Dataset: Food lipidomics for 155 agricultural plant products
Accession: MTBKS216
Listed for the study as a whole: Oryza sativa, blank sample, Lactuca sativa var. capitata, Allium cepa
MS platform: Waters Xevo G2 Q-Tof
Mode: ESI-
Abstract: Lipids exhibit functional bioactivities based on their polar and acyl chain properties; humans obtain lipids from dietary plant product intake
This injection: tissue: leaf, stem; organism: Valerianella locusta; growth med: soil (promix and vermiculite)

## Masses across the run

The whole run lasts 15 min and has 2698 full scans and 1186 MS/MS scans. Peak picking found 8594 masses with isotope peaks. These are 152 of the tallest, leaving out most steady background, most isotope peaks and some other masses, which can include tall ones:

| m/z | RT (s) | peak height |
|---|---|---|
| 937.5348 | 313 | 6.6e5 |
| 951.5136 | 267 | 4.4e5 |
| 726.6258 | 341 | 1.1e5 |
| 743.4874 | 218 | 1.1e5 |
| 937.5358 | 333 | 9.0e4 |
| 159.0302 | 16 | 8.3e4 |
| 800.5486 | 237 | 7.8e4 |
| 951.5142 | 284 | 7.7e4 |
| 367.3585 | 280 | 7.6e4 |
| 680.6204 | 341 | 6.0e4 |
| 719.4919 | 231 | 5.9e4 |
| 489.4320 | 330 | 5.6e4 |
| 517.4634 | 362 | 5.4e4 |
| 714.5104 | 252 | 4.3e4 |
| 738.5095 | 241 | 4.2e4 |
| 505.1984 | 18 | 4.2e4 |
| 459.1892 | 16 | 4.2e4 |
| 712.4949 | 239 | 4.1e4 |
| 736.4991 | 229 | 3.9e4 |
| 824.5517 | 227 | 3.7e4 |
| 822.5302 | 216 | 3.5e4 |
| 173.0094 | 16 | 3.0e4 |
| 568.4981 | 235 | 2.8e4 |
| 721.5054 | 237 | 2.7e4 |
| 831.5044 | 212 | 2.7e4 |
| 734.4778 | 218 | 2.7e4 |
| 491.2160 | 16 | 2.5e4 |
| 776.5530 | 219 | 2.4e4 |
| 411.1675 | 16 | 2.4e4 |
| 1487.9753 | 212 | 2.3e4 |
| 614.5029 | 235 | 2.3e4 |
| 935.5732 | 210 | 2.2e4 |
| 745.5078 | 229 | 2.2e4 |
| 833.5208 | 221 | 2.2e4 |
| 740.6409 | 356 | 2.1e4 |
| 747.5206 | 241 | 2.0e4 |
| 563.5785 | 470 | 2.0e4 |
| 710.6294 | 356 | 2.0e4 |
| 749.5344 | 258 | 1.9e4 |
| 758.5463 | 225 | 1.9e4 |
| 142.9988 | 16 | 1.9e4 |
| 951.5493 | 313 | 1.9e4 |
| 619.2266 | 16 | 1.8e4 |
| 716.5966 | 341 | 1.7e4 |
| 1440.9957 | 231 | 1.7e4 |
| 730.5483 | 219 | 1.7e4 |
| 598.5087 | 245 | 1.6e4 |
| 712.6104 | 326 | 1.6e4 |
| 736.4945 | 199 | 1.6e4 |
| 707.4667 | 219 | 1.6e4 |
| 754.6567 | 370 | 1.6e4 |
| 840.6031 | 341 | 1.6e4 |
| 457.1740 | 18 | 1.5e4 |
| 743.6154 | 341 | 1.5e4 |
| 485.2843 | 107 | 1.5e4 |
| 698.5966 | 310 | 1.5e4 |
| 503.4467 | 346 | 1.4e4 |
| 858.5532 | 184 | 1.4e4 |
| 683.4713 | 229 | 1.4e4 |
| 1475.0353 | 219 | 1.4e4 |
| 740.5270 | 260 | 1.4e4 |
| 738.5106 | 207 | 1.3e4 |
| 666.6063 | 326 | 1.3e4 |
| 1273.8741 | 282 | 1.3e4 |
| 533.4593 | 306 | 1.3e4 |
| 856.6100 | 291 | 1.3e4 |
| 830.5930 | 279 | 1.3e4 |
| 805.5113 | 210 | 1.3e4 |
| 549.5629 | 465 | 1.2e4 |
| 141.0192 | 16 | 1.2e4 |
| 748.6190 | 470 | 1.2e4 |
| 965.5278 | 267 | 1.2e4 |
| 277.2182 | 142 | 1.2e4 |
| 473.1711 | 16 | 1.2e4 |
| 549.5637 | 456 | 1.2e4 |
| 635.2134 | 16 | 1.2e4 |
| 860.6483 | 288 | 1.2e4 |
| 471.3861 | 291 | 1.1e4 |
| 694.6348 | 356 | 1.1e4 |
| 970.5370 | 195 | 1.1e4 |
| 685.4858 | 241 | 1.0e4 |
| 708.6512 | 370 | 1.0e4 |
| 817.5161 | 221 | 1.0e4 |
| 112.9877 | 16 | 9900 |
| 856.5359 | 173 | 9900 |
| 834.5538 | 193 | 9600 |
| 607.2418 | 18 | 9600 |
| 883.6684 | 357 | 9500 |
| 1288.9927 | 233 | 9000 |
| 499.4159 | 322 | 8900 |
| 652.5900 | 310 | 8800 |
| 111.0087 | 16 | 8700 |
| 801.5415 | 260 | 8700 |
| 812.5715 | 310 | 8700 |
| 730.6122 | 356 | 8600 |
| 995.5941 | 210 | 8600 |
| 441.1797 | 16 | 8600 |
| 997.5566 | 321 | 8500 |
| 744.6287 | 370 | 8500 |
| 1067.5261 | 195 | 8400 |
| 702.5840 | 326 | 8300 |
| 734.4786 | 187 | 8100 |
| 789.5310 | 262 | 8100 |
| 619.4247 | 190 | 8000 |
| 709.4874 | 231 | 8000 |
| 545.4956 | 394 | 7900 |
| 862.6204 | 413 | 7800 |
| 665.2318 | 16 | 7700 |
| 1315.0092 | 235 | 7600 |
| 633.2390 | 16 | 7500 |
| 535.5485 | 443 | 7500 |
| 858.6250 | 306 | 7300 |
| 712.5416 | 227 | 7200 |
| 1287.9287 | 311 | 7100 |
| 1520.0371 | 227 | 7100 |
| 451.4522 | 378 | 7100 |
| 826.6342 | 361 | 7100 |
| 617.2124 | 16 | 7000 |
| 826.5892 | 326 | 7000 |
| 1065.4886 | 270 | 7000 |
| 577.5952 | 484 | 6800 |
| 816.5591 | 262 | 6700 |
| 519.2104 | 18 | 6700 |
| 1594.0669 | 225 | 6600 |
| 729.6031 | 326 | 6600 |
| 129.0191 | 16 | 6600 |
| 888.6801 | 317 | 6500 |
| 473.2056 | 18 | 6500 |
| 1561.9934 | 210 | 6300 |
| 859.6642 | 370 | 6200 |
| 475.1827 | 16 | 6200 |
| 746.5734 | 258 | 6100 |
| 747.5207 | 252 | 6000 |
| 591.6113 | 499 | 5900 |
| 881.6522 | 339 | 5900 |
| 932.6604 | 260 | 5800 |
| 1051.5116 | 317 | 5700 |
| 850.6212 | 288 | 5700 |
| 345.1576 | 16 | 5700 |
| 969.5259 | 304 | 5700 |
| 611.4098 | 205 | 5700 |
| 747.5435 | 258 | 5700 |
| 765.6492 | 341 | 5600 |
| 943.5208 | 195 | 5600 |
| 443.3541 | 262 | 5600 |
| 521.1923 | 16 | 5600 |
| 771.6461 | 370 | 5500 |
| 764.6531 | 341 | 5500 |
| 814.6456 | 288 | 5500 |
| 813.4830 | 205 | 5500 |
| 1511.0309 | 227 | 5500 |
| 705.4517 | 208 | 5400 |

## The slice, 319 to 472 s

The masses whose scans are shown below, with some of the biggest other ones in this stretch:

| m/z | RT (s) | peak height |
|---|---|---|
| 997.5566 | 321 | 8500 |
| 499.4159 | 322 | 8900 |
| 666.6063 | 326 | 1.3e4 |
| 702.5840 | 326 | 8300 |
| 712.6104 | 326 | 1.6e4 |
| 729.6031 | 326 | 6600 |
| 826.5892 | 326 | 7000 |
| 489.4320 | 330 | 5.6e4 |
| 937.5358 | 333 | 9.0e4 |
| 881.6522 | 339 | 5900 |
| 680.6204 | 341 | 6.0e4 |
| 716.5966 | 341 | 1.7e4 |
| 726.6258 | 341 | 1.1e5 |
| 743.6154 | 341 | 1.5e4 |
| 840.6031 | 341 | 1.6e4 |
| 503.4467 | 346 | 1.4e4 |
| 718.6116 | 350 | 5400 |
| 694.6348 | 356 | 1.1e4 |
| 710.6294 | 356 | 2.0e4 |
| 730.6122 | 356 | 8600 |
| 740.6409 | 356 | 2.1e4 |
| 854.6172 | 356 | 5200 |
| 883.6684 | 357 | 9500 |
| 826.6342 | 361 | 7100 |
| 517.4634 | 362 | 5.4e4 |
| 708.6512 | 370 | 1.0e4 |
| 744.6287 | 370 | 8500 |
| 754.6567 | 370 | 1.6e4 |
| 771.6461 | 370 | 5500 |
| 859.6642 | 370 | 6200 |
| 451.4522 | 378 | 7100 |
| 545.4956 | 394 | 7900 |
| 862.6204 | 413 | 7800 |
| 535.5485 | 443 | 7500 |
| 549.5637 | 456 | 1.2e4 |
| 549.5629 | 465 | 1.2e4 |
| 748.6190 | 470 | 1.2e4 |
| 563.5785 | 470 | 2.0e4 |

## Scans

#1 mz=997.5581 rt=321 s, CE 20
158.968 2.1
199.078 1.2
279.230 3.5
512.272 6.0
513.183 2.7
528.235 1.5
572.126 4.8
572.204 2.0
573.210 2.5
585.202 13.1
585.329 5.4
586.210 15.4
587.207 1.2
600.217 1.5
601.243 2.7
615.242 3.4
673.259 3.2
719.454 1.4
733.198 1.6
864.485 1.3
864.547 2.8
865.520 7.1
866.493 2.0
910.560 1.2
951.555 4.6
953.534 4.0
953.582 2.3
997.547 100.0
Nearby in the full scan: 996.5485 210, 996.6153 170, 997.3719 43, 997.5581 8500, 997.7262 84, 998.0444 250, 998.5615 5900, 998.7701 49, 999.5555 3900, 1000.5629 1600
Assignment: Mass differences fit CH2O2 to 951.555, C5H8O4 to 865.520.

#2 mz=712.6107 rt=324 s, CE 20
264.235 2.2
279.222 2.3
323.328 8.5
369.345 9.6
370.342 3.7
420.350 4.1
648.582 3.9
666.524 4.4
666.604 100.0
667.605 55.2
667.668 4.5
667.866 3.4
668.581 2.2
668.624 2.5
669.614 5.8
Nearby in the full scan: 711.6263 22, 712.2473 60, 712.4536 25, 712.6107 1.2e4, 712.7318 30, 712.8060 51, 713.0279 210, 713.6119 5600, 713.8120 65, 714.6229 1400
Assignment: The ion is C42H82NO7-.

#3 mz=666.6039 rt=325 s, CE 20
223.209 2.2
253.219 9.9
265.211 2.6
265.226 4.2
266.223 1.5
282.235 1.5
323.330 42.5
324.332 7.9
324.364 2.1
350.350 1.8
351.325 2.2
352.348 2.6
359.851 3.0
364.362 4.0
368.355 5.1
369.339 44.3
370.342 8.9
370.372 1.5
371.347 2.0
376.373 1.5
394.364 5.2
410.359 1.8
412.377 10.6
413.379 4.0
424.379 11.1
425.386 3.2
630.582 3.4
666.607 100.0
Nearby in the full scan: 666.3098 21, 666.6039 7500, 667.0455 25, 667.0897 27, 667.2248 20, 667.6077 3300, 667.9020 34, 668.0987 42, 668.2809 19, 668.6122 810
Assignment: Appears at about the same time as scan 2, and the two masses fit one molecule, C41H81NO5, as [M+HCOO]- there and [M-H]- here. Tentatively the lipid Cer 41:1;O4 (C41H81NO5, [M-H]-).

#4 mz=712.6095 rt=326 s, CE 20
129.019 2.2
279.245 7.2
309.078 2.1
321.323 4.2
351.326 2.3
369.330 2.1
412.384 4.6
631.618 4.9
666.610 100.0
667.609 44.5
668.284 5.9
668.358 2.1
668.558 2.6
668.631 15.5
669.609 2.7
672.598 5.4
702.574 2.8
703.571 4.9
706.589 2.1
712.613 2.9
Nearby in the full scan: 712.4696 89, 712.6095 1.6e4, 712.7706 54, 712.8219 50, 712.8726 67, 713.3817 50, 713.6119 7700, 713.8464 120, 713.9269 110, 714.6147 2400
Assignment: Appears at about the same time as scan 3, and together they fit one molecule, C41H81NO5, as [M-H]- there and [M+HCOO]- here. That would make the ion C42H82NO7-.

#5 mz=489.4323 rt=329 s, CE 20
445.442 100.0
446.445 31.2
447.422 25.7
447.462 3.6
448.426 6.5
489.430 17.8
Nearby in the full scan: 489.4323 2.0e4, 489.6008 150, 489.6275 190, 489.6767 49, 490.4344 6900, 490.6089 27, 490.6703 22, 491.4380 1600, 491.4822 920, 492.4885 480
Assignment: Likely formula C32H58O3 ([M-H]-, ion C32H57O3-). Class: Pyrans.
Structure candidates for C32H58O3 [M-H]-, most likely first: 0.15 CCCCCCCCCCCCCCCCCCCCCCCCCCCc1cc(O)cc(=O)o1 (in silico); 0.03 isotenuifolide, C=C1OC(=O)C(=CCCCCCCCCCCCCCCCCCCCCCCCCCC)C1O; 0.82 not listed

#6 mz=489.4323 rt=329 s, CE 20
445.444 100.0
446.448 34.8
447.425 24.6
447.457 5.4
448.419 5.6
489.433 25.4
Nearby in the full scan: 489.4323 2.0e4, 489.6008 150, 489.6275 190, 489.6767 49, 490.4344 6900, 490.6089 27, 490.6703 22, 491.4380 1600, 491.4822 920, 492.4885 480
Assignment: Likely formula C32H58O3 ([M-H]-, ion C32H57O3-).
Structure candidates for C32H58O3 [M-H]-, most likely first: 0.15 CCCCCCCCCCCCCCCCCCCCCCCCCCCc1cc(O)cc(=O)o1 (in silico); 0.03 isotenuifolide, C=C1OC(=O)C(=CCCCCCCCCCCCCCCCCCCCCCCCCCC)C1O; 0.82 not listed

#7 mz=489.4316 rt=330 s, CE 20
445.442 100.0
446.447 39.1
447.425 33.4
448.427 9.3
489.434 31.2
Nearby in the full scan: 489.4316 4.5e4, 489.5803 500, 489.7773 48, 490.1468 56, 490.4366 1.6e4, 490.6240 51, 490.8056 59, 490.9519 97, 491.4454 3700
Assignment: Likely formula C32H58O3 ([M-H]-, ion C32H57O3-).
Structure candidates for C32H58O3 [M-H]-, most likely first: 0.15 CCCCCCCCCCCCCCCCCCCCCCCCCCCc1cc(O)cc(=O)o1 (in silico); 0.03 isotenuifolide, C=C1OC(=O)C(=CCCCCCCCCCCCCCCCCCCCCCCCCCC)C1O; 0.82 not listed

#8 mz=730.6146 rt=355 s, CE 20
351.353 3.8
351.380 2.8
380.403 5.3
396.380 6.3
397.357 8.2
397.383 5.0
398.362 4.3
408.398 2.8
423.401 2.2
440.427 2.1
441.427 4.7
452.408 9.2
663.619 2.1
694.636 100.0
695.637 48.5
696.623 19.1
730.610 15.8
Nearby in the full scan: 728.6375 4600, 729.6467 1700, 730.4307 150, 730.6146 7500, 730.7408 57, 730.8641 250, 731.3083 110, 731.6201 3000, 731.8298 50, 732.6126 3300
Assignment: Tentative composition C43H85ClNO5-. This ion alone may not settle the call.

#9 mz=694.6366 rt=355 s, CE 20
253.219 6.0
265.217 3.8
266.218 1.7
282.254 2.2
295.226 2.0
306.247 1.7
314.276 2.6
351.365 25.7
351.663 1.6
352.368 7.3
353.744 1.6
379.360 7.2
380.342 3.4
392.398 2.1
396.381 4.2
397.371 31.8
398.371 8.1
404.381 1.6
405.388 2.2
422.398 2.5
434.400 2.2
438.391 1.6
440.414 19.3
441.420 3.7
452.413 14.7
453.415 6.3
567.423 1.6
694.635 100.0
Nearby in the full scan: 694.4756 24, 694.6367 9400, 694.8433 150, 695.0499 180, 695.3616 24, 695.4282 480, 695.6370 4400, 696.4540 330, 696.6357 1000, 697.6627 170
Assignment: Appears at about the same time as scan 8, and together they fit one molecule, C43H85NO5, as [M+Cl]- there and [M-H]- here. Tentatively the lipid Cer 43:1;O4 (C43H85NO5, [M-H]-).

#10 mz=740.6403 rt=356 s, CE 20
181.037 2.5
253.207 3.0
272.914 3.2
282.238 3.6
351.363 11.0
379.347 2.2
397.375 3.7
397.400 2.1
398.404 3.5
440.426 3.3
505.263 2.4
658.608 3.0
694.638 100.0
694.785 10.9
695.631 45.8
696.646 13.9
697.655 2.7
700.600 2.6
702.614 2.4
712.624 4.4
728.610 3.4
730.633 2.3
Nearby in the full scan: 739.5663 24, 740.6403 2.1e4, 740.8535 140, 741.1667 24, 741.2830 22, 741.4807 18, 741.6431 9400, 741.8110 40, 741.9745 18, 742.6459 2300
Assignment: Comes out with scan 9, and the two masses fit one molecule, C43H85NO5, as [M-H]- there and [M+HCOO]- here. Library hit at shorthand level: Cer 43:1;O4 | C43H85NO5 | [M+HCOO]-.

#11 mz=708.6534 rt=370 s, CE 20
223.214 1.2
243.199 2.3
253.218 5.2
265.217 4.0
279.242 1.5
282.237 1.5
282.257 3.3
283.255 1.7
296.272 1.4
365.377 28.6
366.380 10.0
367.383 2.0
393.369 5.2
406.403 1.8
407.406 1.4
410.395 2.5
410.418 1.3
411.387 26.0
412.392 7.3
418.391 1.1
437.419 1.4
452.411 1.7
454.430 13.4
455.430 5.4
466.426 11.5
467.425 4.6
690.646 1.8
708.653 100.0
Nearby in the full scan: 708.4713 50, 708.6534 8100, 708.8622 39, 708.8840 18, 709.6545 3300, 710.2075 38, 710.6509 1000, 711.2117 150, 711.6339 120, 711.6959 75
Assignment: Tentatively the lipid Cer 44:1;O4 (C44H87NO5, [M-H]-).

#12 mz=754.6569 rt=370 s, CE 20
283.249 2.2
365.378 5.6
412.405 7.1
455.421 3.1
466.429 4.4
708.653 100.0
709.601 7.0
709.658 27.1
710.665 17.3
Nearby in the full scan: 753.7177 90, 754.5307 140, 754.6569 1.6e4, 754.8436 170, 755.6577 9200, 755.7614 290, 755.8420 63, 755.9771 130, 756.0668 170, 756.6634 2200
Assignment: Elutes with scan 11, and together they fit one molecule, C44H87NO5, as [M-H]- there and [M+HCOO]- here. The ion is then C45H88NO7-.

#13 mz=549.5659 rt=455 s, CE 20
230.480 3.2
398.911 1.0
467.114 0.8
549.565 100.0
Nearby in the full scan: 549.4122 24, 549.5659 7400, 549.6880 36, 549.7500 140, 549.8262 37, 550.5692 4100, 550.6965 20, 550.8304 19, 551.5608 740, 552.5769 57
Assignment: Tentative composition C37H73O2-. This scan alone may not settle the call.

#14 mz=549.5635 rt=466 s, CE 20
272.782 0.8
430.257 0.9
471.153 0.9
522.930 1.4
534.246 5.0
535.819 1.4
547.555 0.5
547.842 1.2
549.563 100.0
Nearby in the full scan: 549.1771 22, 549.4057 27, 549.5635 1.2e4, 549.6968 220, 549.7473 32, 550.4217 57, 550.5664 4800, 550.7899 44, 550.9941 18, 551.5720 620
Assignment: Tentative composition C37H73O2-. This scan alone may not settle the call.

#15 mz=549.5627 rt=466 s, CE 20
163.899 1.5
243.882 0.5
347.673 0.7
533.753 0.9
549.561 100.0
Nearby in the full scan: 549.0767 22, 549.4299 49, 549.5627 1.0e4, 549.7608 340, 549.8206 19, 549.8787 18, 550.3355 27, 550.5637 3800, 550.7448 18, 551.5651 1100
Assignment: Tentative composition C37H73O2-. This scan alone may not settle the call.

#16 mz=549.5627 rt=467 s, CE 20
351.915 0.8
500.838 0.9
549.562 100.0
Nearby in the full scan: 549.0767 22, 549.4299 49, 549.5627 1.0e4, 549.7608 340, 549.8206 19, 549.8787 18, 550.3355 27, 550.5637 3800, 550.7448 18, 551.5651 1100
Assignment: Tentative composition C37H73O2-. This scan alone may not settle the call.

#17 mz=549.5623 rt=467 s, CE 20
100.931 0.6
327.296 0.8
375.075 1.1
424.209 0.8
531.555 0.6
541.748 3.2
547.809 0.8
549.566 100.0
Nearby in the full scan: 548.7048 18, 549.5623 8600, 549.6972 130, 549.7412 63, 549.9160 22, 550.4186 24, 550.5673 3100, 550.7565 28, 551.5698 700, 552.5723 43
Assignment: Tentative composition C37H73O2-. This scan alone may not settle the call.

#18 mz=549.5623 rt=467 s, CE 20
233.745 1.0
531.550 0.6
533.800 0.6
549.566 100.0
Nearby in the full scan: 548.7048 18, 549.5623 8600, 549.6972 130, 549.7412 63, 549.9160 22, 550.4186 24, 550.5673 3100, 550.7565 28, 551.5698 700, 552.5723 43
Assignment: Tentative composition C37H73O2-.

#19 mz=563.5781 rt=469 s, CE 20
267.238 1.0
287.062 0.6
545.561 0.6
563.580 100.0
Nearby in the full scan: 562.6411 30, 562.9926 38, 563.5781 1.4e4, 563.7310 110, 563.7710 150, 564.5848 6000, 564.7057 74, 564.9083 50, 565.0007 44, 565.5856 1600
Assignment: Tentative composition C38H75O2-.

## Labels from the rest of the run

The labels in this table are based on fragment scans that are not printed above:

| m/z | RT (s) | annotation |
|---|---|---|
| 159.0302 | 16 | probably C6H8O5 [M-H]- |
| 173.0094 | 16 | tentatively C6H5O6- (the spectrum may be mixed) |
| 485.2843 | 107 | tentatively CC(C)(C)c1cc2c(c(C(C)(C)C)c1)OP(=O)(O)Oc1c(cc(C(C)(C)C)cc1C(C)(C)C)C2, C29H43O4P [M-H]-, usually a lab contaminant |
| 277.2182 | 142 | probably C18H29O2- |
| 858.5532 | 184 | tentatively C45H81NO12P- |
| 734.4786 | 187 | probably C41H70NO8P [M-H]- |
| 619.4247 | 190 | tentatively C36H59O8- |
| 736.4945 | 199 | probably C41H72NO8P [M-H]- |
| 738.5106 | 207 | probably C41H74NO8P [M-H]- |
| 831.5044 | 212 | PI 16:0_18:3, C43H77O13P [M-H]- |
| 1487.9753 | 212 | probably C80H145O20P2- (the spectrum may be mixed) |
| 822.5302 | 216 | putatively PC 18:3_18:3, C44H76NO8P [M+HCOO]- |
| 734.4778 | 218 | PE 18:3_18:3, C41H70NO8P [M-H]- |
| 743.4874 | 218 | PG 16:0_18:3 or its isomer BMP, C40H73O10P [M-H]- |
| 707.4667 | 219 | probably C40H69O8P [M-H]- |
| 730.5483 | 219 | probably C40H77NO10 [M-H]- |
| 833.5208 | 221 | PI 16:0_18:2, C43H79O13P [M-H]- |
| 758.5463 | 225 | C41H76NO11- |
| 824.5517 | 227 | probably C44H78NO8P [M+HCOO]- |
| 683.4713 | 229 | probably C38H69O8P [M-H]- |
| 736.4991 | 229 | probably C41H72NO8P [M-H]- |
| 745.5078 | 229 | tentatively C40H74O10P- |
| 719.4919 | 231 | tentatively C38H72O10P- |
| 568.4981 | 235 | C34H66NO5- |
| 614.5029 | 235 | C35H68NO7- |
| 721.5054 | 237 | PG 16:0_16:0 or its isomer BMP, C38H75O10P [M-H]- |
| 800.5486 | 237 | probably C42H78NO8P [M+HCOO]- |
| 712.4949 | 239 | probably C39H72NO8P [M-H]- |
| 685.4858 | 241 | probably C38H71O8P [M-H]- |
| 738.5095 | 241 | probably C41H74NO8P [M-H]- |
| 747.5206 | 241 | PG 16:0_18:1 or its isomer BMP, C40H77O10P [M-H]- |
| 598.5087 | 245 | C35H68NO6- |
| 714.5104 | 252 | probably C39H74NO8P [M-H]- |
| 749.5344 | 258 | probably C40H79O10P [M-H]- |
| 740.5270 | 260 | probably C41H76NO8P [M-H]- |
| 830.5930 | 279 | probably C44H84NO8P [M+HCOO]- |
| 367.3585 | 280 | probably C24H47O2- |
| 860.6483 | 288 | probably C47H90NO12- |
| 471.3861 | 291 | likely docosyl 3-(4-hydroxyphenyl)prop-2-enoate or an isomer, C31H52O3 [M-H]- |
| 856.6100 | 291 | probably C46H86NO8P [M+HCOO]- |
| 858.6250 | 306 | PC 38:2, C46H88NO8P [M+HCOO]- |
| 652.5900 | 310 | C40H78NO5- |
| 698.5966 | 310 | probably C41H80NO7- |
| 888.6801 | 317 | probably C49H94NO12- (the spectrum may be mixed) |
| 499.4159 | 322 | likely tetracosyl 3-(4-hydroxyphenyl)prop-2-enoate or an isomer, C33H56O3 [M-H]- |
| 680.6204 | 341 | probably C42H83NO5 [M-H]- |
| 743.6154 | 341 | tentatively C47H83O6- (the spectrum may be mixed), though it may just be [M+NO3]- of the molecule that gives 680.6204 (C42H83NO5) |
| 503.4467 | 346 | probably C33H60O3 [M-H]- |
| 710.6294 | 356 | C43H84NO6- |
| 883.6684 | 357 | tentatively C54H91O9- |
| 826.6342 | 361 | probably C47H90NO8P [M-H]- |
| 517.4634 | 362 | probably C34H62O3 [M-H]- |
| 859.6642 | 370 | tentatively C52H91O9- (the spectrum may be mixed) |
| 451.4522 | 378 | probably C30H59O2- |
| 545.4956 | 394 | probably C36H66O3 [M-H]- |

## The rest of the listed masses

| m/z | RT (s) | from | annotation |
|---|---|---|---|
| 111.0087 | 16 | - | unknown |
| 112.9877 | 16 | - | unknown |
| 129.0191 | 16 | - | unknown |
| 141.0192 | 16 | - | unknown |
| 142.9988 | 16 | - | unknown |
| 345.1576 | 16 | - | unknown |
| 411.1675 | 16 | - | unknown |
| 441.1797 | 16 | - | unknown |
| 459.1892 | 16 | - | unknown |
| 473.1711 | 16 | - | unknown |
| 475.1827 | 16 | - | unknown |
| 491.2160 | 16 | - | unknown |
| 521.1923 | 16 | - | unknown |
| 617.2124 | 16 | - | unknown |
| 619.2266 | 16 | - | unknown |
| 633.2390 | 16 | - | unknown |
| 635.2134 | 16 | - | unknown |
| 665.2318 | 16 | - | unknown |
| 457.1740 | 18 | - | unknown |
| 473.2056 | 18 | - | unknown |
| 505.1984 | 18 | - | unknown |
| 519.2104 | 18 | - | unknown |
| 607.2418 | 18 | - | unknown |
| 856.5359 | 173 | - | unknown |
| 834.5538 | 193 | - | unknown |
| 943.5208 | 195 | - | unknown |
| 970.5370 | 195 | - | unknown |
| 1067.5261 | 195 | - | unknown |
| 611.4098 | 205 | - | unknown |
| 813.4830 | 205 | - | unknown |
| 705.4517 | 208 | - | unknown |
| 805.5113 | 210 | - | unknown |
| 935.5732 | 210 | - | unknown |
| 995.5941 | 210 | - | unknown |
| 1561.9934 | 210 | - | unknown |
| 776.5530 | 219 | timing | probably [M+HCOO]- of the molecule that gives 730.5483 (C40H77NO10) |
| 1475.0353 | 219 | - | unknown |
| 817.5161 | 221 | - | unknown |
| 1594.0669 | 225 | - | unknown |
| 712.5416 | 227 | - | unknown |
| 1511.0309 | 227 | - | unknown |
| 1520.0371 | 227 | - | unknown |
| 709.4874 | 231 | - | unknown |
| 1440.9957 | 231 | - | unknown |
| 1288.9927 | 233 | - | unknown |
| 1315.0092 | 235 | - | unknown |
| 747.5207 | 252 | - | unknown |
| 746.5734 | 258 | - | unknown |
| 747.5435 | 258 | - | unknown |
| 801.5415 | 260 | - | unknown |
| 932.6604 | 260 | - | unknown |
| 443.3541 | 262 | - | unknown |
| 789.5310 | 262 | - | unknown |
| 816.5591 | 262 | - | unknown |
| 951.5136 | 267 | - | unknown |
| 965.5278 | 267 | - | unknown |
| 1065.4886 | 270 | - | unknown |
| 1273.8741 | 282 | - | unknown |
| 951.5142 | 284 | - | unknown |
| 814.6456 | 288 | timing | probably [M-H]- of the molecule that gives 860.6483 (C46H89NO10) |
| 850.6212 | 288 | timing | probably [M+Cl]- of the molecule that gives 860.6483 (C46H89NO10) |
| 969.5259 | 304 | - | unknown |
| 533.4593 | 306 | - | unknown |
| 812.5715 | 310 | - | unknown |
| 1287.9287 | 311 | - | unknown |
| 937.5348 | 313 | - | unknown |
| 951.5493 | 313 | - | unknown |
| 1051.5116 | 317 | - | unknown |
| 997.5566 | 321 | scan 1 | unknown |
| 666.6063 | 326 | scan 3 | tentatively Cer 41:1;O4, C41H81NO5 [M-H]- |
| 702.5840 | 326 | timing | probably [M+Cl]- of the molecule that gives 666.6063 (tentatively Cer 41:1;O4) |
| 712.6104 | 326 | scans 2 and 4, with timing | probably [M+HCOO]- of the molecule that gives 666.6063 (tentatively Cer 41:1;O4) |
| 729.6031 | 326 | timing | probably [M+NO3]- of the molecule that gives 666.6063 (tentatively Cer 41:1;O4) |
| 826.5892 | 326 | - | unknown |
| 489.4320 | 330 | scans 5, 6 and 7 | probably C32H58O3 [M-H]- |
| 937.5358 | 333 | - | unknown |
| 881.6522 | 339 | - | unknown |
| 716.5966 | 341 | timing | probably [M+Cl]- of the molecule that gives 680.6204 (C42H83NO5) |
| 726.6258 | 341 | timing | probably [M+HCOO]- of the molecule that gives 680.6204 (C42H83NO5) |
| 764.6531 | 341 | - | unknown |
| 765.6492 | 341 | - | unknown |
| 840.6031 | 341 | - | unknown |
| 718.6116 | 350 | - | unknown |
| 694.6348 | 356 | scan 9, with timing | probably [M-H]- of the molecule that gives 740.6409 (putatively Cer 43:1;O4) |
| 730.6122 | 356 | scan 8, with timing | probably [M+Cl]- of the molecule that gives 740.6409 (putatively Cer 43:1;O4) |
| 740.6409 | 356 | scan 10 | putatively Cer 43:1;O4, C43H85NO5 [M+HCOO]- |
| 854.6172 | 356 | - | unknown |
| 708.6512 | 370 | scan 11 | tentatively Cer 44:1;O4, C44H87NO5 [M-H]- |
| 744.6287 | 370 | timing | probably [M+Cl]- of the molecule that gives 708.6512 (tentatively Cer 44:1;O4) |
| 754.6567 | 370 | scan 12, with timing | probably [M+HCOO]- of the molecule that gives 708.6512 (tentatively Cer 44:1;O4) |
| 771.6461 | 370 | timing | probably [M+NO3]- of the molecule that gives 708.6512 (tentatively Cer 44:1;O4) |
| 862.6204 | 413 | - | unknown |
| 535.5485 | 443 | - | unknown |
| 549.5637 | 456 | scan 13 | tentatively C37H73O2- |
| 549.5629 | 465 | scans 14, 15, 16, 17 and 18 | tentatively C37H73O2- |
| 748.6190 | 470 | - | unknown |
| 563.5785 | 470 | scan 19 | tentatively C38H75O2- |
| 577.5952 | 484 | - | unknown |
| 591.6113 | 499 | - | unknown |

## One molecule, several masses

- At 219 s, 2 masses probably come from one molecule, C40H77NO10: 730.5483 [M-H]- and 776.5530 [M+HCOO]-.
- At 288 s, 3 masses probably come from one molecule, C46H89NO10: 860.6483 [M+HCOO]-, 814.6456 [M-H]- and 850.6212 [M+Cl]-.
- At 326 s, 4 masses probably come from one molecule, tentatively Cer 41:1;O4 (C41H81NO5): 666.6063 [M-H]-, 712.6104 [M+HCOO]-, 702.5840 [M+Cl]- and 729.6031 [M+NO3]-.
- At 341 s, 3 masses probably come from one molecule, C42H83NO5: 680.6204 [M-H]-, 726.6258 [M+HCOO]- and 716.5966 [M+Cl]-.
- At 356 s, 3 masses probably come from one molecule, putatively Cer 43:1;O4 (C43H85NO5): 740.6409 [M+HCOO]-, 694.6348 [M-H]- and 730.6122 [M+Cl]-.
- At 370 s, 4 masses probably come from one molecule, tentatively Cer 44:1;O4 (C44H87NO5): 708.6512 [M-H]-, 754.6567 [M+HCOO]-, 744.6287 [M+Cl]- and 771.6461 [M+NO3]-.